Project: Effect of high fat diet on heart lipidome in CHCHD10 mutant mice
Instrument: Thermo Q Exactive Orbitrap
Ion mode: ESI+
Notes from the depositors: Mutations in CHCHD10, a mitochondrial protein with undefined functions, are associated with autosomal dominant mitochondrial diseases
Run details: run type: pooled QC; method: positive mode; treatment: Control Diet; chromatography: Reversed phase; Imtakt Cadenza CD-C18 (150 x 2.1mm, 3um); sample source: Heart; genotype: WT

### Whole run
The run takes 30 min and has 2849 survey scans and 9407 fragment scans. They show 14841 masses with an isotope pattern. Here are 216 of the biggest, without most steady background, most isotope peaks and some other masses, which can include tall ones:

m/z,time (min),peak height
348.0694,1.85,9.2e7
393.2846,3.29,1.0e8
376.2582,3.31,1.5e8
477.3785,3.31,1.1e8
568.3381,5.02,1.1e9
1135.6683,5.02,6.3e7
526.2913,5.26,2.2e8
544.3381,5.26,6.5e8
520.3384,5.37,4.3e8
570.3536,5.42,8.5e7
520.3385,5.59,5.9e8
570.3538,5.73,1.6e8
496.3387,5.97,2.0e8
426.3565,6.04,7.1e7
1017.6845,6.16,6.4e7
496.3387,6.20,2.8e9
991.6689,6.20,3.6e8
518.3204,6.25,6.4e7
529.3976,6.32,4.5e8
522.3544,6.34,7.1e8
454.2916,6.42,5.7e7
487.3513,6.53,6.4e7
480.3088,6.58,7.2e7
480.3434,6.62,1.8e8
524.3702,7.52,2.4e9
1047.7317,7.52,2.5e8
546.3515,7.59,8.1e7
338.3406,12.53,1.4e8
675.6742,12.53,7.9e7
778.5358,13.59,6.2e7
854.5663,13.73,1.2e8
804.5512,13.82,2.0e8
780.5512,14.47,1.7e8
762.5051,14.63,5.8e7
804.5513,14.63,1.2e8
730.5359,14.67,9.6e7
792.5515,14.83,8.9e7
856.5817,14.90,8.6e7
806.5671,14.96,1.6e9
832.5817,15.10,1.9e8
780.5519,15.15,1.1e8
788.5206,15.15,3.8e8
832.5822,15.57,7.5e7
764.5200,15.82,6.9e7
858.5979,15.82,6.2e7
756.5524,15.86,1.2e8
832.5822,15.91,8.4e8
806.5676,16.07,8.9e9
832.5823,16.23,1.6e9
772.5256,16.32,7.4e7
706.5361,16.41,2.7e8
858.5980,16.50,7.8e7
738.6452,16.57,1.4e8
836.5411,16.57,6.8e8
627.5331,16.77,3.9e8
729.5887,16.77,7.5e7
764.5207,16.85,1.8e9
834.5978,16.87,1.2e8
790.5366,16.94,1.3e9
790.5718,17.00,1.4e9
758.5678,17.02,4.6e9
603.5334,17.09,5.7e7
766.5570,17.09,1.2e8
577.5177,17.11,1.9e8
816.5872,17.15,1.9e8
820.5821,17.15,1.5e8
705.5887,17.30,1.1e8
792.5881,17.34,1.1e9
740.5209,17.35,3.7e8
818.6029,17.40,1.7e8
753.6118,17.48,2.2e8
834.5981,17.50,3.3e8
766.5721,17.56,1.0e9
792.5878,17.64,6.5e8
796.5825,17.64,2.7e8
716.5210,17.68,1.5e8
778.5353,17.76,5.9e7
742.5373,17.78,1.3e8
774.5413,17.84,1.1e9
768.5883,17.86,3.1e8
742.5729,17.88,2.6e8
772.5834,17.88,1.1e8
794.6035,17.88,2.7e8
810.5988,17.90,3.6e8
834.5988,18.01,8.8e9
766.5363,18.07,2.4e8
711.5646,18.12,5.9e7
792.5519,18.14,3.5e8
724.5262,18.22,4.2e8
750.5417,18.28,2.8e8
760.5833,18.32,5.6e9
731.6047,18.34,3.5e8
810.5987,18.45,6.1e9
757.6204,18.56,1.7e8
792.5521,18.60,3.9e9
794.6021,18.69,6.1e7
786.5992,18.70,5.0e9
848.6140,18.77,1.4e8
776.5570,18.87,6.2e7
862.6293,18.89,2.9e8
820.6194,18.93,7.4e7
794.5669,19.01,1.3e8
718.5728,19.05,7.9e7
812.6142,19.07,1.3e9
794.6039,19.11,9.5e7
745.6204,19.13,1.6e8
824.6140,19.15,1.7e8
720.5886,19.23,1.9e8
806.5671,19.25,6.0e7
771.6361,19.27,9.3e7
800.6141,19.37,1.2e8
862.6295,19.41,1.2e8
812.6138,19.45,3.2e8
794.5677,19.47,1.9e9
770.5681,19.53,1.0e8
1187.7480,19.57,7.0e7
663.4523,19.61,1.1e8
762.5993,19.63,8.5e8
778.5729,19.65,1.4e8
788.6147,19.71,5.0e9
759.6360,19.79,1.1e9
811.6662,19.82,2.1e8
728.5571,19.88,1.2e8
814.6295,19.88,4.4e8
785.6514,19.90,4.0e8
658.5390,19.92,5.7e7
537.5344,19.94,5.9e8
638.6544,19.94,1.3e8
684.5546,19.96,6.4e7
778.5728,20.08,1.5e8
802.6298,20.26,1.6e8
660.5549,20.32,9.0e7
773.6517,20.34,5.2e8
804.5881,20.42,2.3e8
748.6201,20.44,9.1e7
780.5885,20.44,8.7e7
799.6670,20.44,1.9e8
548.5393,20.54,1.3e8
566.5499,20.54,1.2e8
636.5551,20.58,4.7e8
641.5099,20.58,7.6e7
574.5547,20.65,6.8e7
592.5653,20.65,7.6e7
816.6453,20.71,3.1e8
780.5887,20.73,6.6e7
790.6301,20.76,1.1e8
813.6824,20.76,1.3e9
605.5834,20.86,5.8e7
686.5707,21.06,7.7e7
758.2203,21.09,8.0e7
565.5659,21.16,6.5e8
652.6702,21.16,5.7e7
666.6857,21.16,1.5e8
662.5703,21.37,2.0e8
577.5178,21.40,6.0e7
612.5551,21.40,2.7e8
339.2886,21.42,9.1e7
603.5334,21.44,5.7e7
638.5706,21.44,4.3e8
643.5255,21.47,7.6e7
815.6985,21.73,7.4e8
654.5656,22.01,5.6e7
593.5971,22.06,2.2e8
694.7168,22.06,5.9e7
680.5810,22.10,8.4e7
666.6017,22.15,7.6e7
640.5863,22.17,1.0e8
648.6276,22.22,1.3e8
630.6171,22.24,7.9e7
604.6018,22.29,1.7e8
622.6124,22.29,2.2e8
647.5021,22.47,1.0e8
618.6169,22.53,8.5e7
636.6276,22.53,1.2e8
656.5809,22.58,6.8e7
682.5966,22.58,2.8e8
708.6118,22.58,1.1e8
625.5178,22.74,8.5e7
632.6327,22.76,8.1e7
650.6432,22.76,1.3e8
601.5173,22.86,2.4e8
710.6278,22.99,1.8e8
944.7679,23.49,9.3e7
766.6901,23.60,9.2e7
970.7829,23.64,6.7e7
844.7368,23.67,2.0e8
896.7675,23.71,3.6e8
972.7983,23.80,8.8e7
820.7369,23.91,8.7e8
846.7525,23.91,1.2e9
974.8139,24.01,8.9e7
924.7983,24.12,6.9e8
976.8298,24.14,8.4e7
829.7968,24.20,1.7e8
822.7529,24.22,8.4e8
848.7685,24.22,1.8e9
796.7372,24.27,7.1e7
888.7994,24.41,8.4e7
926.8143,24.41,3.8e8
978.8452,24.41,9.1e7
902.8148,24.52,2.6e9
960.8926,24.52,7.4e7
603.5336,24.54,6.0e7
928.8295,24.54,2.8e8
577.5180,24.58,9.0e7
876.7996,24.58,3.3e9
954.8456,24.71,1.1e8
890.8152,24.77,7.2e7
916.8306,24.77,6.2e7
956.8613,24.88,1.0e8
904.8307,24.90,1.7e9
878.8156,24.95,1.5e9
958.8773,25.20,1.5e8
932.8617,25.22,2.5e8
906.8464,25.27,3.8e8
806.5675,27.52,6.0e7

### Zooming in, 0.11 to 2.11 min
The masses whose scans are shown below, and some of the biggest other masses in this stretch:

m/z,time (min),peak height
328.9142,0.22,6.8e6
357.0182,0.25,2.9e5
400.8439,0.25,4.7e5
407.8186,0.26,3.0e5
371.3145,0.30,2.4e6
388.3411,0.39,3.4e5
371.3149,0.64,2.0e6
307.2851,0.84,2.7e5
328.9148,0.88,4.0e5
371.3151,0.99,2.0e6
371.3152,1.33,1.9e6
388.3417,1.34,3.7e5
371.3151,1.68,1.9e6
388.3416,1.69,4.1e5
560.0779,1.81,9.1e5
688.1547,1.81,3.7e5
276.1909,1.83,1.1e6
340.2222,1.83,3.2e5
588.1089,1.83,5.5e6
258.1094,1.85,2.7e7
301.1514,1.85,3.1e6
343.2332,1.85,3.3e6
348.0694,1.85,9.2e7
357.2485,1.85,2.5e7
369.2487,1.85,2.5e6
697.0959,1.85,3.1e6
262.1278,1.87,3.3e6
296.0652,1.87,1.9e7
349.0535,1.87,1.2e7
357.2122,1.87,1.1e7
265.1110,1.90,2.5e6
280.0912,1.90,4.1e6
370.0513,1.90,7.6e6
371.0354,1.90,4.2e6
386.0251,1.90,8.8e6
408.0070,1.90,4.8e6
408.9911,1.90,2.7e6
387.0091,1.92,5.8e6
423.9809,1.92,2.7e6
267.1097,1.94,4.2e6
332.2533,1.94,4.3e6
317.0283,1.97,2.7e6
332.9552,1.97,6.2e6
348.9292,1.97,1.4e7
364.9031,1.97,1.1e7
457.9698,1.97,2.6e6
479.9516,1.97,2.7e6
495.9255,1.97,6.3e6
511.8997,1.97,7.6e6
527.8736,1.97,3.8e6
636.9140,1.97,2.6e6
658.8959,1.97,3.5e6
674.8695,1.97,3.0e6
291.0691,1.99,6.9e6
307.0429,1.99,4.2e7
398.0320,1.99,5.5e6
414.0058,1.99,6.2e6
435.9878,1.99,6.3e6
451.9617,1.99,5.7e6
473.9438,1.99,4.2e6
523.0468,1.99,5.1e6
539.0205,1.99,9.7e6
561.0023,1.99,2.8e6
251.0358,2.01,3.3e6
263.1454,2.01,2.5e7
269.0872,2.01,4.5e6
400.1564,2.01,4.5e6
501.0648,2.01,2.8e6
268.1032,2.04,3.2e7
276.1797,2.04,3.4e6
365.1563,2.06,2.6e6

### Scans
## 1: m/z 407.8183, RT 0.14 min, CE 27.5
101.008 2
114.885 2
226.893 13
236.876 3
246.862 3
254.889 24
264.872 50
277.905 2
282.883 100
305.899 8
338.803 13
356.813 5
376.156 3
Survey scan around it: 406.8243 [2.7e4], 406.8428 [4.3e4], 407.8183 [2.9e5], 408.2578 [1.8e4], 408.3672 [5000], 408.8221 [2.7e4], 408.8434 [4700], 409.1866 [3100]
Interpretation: Reads as inorganic or metal-containing ion.

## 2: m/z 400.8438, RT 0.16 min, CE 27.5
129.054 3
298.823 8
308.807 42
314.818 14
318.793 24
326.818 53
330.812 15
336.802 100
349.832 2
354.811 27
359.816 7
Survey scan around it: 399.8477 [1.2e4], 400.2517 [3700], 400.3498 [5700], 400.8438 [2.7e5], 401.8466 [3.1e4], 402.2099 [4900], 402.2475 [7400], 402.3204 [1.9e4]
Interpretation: Reads as inorganic or metal-containing ion.

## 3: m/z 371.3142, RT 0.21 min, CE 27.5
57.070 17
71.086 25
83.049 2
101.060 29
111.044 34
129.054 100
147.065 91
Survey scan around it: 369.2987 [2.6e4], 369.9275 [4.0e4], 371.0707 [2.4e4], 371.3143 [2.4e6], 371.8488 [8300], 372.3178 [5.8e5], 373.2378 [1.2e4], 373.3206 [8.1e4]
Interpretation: Di(2-ethylhexyl) adipate, C22H42O4, [M+H]+, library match (level 2). SMILES CCCCC(CC)COC(=O)CCCCC(=O)OCC(CC)CCCC.
Annotated peaks:
  57.070: C4H9+
  71.086: C5H11+
  101.060: C5H9O2+
  111.044: C6H7O2+
  129.054: C6H9O3+
  147.065: C6H11O4+

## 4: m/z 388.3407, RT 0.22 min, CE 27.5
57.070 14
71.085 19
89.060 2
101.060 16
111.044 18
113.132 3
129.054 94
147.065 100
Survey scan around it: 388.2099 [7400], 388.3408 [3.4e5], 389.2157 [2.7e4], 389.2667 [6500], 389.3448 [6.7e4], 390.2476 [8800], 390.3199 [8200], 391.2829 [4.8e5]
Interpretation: Composition C22H46NO4+; not identified further.
Annotated peaks:
  57.070: C4H9+
  71.085: C5H11+
  101.060: C5H9O2+
  111.044: C6H7O2+
  129.054: C6H9O3+
  147.065: C6H11O4+

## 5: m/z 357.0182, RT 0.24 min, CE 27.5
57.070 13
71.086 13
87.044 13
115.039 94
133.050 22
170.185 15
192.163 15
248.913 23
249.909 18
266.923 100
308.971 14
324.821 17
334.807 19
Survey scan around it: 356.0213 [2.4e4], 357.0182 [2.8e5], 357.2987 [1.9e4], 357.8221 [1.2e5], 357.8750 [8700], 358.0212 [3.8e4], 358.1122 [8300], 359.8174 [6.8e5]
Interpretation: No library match. Formula: undetermined. Low-mass fragments fit 133.050 C5H9O4+, 115.039 C5H7O3+, 87.044 C4H7O2+, 71.086 C5H11+, 57.070 C4H9+.

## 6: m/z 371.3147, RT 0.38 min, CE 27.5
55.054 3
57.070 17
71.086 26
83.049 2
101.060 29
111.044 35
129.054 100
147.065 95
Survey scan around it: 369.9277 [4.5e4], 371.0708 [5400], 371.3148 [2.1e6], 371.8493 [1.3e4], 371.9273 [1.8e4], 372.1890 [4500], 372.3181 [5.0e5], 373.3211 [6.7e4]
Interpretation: [M+H]+, C22H42O4, CCCCC(CC)COC(=O)CCCCC(=O)OCC(CC)CCCC, Di(2-ethylhexyl) adipate [level 2].
Annotated peaks:
  55.054: C4H7+
  57.070: C4H9+
  71.086: C5H11+
  101.060: C5H9O2+
  111.044: C6H7O2+
  129.054: C6H9O3+
  147.065: C6H11O4+

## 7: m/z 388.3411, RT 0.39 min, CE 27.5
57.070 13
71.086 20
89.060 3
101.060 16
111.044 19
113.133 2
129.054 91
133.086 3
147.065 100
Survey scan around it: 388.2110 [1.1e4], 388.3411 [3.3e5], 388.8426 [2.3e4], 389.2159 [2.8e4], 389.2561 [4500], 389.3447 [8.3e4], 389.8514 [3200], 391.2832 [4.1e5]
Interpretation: Composition C22H46NO4+; not identified further.
Annotated peaks:
  57.070: C4H9+
  71.086: C5H11+
  101.060: C5H9O2+
  111.044: C6H7O2+
  129.054: C6H9O3+
  147.065: C6H11O4+

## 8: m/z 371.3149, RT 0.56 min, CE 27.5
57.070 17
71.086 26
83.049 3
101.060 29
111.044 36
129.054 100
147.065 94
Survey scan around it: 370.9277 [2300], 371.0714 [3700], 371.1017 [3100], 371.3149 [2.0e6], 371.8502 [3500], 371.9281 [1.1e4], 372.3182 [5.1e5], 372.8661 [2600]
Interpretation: Level 2: Di(2-ethylhexyl) adipate | C22H42O4 | [M+H]+ | CCCCC(CC)COC(=O)CCCCC(=O)OCC(CC)CCCC.
Annotated peaks:
  57.070: C4H9+
  71.086: C5H11+
  101.060: C5H9O2+
  111.044: C6H7O2+
  129.054: C6H9O3+
  147.065: C6H11O4+

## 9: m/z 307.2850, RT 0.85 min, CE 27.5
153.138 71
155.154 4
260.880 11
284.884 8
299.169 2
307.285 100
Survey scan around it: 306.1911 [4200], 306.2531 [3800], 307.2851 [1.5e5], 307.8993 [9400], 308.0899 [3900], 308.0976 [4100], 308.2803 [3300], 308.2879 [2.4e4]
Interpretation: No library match. Candidate ion formulas, none certain: C18H35N4+, score 0.55. Under C18H35N4+: assigned ions: 155.154 C9H19N2+, 153.138 C9H17N2+.

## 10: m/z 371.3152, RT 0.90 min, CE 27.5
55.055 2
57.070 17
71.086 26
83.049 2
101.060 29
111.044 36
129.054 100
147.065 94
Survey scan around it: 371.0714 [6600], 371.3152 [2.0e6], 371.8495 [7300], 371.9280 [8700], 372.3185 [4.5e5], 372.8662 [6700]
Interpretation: Putatively Di(2-ethylhexyl) adipate (C22H42O4, [M+H]+): CCCCC(CC)COC(=O)CCCCC(=O)OCC(CC)CCCC.
Annotated peaks:
  55.055: C4H7+
  57.070: C4H9+
  71.086: C5H11+
  101.060: C5H9O2+
  111.044: C6H7O2+
  129.054: C6H9O3+
  147.065: C6H11O4+

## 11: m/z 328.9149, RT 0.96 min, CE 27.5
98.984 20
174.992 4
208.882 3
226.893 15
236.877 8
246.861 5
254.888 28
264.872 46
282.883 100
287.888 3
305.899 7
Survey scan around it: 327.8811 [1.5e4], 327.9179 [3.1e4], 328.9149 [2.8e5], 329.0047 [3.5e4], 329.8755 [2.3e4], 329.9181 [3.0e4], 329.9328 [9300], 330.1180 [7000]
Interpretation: Reads as inorganic or metal-containing ion.

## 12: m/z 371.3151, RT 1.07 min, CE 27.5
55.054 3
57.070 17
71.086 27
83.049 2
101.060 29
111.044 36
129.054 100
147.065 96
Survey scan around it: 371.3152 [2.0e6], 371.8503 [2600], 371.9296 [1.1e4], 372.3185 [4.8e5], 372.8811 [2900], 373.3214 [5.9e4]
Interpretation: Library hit: Di(2-ethylhexyl) adipate; C22H42O4; [M+H]+; CCCCC(CC)COC(=O)CCCCC(=O)OCC(CC)CCCC.
Annotated peaks:
  55.054: C4H7+
  57.070: C4H9+
  71.086: C5H11+
  101.060: C5H9O2+
  111.044: C6H7O2+
  129.054: C6H9O3+
  147.065: C6H11O4+

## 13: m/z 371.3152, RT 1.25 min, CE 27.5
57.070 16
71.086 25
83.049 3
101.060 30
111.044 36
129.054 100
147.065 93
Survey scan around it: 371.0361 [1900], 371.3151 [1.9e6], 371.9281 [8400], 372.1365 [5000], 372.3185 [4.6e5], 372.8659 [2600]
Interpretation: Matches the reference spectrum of Di(2-ethylhexyl) adipate. Formula C22H42O4, ion [M+H]+, structure CCCCC(CC)COC(=O)CCCCC(=O)OCC(CC)CCCC.
Annotated peaks:
  57.070: C4H9+
  71.086: C5H11+
  101.060: C5H9O2+
  111.044: C6H7O2+
  129.054: C6H9O3+
  147.065: C6H11O4+

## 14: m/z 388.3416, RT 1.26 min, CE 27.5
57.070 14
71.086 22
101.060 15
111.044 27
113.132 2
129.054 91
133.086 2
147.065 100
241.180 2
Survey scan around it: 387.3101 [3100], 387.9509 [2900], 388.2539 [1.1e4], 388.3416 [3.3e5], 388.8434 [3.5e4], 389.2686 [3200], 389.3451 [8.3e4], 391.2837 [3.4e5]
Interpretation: Composition C22H46NO4+; not identified further. Class: Fatty Acyls.
Annotated peaks:
  57.070: C4H9+
  71.086: C5H11+
  101.060: C5H9O2+
  111.044: C6H7O2+
  129.054: C6H9O3+
  147.065: C6H11O4+

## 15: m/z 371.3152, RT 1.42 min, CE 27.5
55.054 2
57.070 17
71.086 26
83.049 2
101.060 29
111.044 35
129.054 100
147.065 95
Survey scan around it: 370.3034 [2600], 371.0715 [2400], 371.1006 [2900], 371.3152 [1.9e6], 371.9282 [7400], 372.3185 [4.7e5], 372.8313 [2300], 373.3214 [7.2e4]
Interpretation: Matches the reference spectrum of Di(2-ethylhexyl) adipate. Formula C22H42O4, ion [M+H]+, structure CCCCC(CC)COC(=O)CCCCC(=O)OCC(CC)CCCC.
Annotated peaks:
  55.054: C4H7+
  57.070: C4H9+
  71.086: C5H11+
  101.060: C5H9O2+
  111.044: C6H7O2+
  129.054: C6H9O3+
  147.065: C6H11O4+

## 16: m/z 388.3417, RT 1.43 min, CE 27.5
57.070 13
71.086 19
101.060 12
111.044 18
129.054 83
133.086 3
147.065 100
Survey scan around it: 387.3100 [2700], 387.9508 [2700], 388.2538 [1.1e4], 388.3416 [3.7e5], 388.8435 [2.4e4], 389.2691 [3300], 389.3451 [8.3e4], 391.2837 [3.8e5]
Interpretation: Composition C22H46NO4+; not identified further.
Annotated peaks:
  57.070: C4H9+
  71.086: C5H11+
  101.060: C5H9O2+
  111.044: C6H7O2+
  129.054: C6H9O3+
  147.065: C6H11O4+

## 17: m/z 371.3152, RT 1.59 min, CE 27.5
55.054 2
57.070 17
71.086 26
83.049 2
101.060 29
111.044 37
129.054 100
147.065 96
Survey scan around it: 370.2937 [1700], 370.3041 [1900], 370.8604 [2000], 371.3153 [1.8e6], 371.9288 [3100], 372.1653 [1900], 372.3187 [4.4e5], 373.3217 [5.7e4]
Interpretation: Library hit: Di(2-ethylhexyl) adipate; C22H42O4; [M+H]+; CCCCC(CC)COC(=O)CCCCC(=O)OCC(CC)CCCC.
Annotated peaks:
  55.054: C4H7+
  57.070: C4H9+
  71.086: C5H11+
  101.060: C5H9O2+
  111.044: C6H7O2+
  129.054: C6H9O3+
  147.065: C6H11O4+

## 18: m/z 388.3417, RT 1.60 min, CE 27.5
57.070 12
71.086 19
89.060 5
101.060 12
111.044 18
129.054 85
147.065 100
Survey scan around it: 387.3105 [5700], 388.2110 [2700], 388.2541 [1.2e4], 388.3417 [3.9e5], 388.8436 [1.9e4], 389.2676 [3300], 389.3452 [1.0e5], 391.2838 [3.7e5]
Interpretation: Composition C22H46NO4+; not identified further. Class: Fatty Acyls.
Annotated peaks:
  57.070: C4H9+
  71.086: C5H11+
  101.060: C5H9O2+
  111.044: C6H7O2+
  129.054: C6H9O3+
  147.065: C6H11O4+

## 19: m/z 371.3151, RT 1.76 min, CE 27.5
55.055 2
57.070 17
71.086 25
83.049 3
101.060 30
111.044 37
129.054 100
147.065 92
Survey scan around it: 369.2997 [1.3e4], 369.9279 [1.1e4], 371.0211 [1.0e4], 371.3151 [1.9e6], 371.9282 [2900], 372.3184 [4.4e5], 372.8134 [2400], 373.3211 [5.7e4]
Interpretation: [M+H]+, C22H42O4, CCCCC(CC)COC(=O)CCCCC(=O)OCC(CC)CCCC, Di(2-ethylhexyl) adipate [level 2].
Annotated peaks:
  55.055: C4H7+
  57.070: C4H9+
  71.086: C5H11+
  101.060: C5H9O2+
  111.044: C6H7O2+
  129.054: C6H9O3+
  147.065: C6H11O4+

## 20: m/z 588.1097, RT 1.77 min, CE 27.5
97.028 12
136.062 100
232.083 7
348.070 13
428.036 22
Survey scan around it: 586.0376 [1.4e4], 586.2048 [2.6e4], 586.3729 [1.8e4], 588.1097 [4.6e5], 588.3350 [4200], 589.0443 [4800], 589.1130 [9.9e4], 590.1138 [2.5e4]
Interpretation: [M+H]+ of C17H27N5O14P2; probably CCOC1OC(COP(=O)(O)OP(=O)(O)OCC2OC(n3cnc4c(N)ncnc43)C(O)C2O)C(O)C1O or a near isomer.
Annotated peaks:
  97.028: C5H5O2+
  136.062: C5H6N5+
  232.083: C10H10N5O2+

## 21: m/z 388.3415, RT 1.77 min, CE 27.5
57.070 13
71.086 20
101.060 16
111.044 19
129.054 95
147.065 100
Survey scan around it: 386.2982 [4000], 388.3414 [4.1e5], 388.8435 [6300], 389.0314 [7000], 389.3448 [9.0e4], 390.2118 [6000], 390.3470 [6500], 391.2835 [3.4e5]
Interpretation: Composition C22H46NO4+; not identified further. Class: Fatty Acyls.
Annotated peaks:
  57.070: C4H9+
  71.086: C5H11+
  101.060: C5H9O2+
  111.044: C6H7O2+
  129.054: C6H9O3+
  147.065: C6H11O4+

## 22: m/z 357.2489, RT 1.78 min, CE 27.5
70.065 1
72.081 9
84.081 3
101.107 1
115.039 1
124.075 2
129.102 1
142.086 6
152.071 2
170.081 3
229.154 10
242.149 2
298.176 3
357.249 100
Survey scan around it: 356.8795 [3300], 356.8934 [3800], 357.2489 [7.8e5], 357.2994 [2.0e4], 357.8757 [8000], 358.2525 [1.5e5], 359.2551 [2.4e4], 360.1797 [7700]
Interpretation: Tentative composition C17H33N4O4+. The call may need more than this one scan.
Annotated peaks:
  70.065: C4H8N+
  72.081: C4H10N+
  84.081: C5H10N+
  101.107: C5H13N2+
  115.039: C5H7O3+
  124.075: C7H10NO+
  129.102: C6H13N2O+
  142.086: C7H12NO2+
  152.071: C8H10NO2+
  170.081: C8H12NO3+
  229.154: C11H21N2O3+
  242.149: C11H20N3O3+
  298.176: C14H24N3O4+
  357.249: C17H33N4O4+ (precursor)

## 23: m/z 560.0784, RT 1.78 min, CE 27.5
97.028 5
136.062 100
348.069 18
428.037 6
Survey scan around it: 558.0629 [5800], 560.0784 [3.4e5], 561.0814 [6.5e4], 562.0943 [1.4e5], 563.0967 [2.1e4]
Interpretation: [M+H]+ of C15H23N5O14P2: Adenosine 5'-diphosphoribose, Nc1ncnc2c1ncn2C1OC(COP(=O)(O)OP(=O)(O)OCC(O)C(O)C(O)C=O)C(O)C1O, or an isomer much like it.
Candidates for C15H23N5O14P2 [M+H]+, with the chance of each:
  Adenosine 5'-diphosphoribose, Nc1ncnc2c1ncn2C1OC(COP(=O)(O)OP(=O)(O)OCC2OC(O)C(O)C2O)C(O)C1O, p=0.13
  none of these, p=0.87
Annotated peaks:
  97.028: C5H5O2+
  136.062: C5H6N5+
  428.037: C10H16N5O10P2+

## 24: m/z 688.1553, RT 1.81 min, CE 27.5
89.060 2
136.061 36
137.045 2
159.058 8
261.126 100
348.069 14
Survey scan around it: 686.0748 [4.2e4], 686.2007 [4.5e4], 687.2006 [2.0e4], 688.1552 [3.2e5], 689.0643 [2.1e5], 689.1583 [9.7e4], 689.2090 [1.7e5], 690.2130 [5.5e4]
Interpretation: 3'-Dephosphocoenzyme A, CC(C)(COP(=O)(O)OP(=O)(O)OCC1OC(n2cnc3c(N)ncnc32)C(O)C1O)C(O)C(=O)NCCC(=O)NCCS; C21H35N7O13P2S, [M+H]+. No standard was run.
Candidates for C21H35N7O13P2S [M+H]+, with the chance of each:
  3'-Dephosphocoenzyme A, CC(C)(COP(=O)(O)OP(=O)(O)OCC1OC(n2cnc3c(N)ncnc32)C(O)C1O)C(O)C(=O)NCCC(=O)NCCS, p=0.98
  none of these, p=0.02
Annotated peaks:
  136.061: C5H6N5+ protonated adenine
  159.058: C6H11N2OS+

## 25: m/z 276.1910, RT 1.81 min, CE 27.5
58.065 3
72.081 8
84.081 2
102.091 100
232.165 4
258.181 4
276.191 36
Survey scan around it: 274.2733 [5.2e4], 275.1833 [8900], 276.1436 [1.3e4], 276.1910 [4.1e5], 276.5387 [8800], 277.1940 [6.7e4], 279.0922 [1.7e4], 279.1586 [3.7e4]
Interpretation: C12H26N3O4+; most likely C12H25N3O4 as [M+H]+. No structure assigned. Class: Carboxylic acids and derivatives.
Annotated peaks:
  72.081: C4H10N+
  102.091: C5H12NO+
  258.181: C12H24N3O3+
  276.191: C12H26N3O4+ (precursor)

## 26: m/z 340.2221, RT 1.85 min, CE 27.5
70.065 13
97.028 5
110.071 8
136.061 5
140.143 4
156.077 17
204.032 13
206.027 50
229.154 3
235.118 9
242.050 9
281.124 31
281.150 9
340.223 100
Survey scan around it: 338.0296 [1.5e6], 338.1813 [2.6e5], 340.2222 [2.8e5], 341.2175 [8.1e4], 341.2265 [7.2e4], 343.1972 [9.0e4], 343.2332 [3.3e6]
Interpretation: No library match. Formula: undetermined. Neutral losses: C3H9N to 281.150. Low-mass fragments fit 156.077 C6H10N3O2+, 140.143 C9H18N+, 110.071 C5H8N3+, 97.028 C5H5O2+, 70.065 C4H8N+. Often a marker: 110.071 (histidine immonium), 70.065 (proline immonium); isomers are possible.

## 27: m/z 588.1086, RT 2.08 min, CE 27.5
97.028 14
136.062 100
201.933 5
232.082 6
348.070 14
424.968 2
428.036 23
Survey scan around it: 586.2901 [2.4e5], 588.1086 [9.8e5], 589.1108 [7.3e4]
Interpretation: [M+H]+ of C17H27N5O14P2; probably CCOC1OC(COP(=O)(O)OP(=O)(O)OCC2OC(n3cnc4c(N)ncnc43)C(O)C2O)C(O)C1O or a near isomer. Class: Purine nucleotides.
Annotated peaks:
  97.028: C5H5O2+
  136.062: C5H6N5+

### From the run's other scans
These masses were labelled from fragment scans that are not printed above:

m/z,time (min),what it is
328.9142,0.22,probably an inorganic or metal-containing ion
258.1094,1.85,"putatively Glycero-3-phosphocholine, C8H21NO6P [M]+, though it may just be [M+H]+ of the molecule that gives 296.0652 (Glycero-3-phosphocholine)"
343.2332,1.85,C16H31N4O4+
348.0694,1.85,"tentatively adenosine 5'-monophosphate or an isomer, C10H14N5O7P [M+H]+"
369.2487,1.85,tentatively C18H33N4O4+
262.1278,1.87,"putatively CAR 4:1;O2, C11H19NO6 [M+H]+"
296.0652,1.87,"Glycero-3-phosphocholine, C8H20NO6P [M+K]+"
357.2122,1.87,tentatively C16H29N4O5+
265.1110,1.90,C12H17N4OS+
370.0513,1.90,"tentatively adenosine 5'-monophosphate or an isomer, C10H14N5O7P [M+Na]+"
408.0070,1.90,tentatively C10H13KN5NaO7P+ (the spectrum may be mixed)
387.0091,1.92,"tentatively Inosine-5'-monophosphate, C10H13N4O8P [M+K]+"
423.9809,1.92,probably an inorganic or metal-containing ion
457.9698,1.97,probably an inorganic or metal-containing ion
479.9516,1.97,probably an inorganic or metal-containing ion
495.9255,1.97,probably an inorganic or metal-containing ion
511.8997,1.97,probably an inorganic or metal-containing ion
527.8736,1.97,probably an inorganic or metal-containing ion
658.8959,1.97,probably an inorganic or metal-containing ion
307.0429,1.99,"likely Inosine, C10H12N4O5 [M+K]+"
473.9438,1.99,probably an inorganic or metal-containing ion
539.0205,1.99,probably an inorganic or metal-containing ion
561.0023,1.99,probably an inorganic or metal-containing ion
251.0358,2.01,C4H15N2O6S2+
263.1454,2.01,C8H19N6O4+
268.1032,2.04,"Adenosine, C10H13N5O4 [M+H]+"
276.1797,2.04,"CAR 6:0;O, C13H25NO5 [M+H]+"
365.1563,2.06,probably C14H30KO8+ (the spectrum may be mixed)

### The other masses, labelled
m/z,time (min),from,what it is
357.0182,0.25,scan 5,unknown
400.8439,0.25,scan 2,probably an inorganic or metal-containing ion
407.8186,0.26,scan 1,probably an inorganic or metal-containing ion
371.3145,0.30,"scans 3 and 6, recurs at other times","putatively Di(2-ethylhexyl) adipate, C22H42O4 [M+H]+, usually a lab contaminant (perhaps background, or a peak's tail)"
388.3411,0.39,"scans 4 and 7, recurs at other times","C22H46NO4+ (perhaps background, or a peak's tail)"
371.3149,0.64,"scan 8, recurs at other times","putatively Di(2-ethylhexyl) adipate, C22H42O4 [M+H]+, usually a lab contaminant (perhaps background, or a peak's tail)"
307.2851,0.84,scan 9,unknown
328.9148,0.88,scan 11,probably an inorganic or metal-containing ion
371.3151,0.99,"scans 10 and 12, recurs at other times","putatively Di(2-ethylhexyl) adipate, C22H42O4 [M+H]+, usually a lab contaminant (perhaps background, or a peak's tail)"
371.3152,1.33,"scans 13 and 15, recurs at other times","putatively Di(2-ethylhexyl) adipate, C22H42O4 [M+H]+, usually a lab contaminant (perhaps background, or a peak's tail)"
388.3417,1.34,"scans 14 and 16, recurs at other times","C22H46NO4+ (perhaps background, or a peak's tail)"
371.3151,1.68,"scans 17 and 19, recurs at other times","putatively Di(2-ethylhexyl) adipate, C22H42O4 [M+H]+, usually a lab contaminant (perhaps background, or a peak's tail)"
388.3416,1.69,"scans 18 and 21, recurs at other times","C22H46NO4+ (perhaps background, or a peak's tail)"
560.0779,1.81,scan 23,"Adenosine 5'-diphosphoribose or an isomer, C15H23N5O14P2 [M+H]+"
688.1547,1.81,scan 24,"3'-Dephosphocoenzyme A, C21H35N7O13P2S [M+H]+"
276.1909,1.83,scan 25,probably C12H25N3O4 [M+H]+
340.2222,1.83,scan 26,unknown
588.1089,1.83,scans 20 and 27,"likely CCOC1OC(COP(=O)(O)OP(=O)(O)OCC2OC(n3cnc4c(N)ncnc43)C(O)C2O)C(O)C1O or an isomer, C17H27N5O14P2 [M+H]+"
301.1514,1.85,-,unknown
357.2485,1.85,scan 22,tentatively C17H33N4O4+
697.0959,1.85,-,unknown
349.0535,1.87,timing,probably [M+H]+ of the molecule that gives 387.0091 (tentatively Inosine-5'-monophosphate)
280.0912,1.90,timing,probably [M+Na]+ of the molecule that gives 296.0652 (Glycero-3-phosphocholine)
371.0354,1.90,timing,probably [M+Na]+ of the molecule that gives 387.0091 (tentatively Inosine-5'-monophosphate)
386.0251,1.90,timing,probably [M+K]+ of the molecule that gives 370.0513 (tentatively adenosine 5'-monophosphate or an isomer)
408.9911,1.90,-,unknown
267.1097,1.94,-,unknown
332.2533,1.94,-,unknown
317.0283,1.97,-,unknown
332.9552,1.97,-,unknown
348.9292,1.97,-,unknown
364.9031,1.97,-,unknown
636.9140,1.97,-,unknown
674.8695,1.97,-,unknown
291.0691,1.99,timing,probably [M+Na]+ of the molecule that gives 307.0429 (likely Inosine)
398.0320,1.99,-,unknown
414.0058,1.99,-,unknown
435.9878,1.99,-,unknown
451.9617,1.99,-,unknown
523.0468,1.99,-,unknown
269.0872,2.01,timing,probably [M+H]+ of the molecule that gives 307.0429 (likely Inosine)
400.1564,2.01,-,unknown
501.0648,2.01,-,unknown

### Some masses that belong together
- At 1.87 min, 2 masses probably come from one molecule, Glycero-3-phosphocholine (C8H20NO6P): 296.0652 [M+K]+ and 280.0912 [M+Na]+.
- At 1.90 min, 2 masses probably come from one molecule, tentatively adenosine 5'-monophosphate or an isomer (C10H14N5O7P): 370.0513 [M+Na]+ and 386.0251 [M+K]+.
- At 1.92 min, 3 masses probably come from one molecule, tentatively Inosine-5'-monophosphate (C10H13N4O8P): 387.0091 [M+K]+, 349.0535 [M+H]+ and 371.0354 [M+Na]+.
- At 1.99 min, 3 masses probably come from one molecule, likely Inosine (C10H12N4O5): 307.0429 [M+K]+, 269.0872 [M+H]+ and 291.0691 [M+Na]+.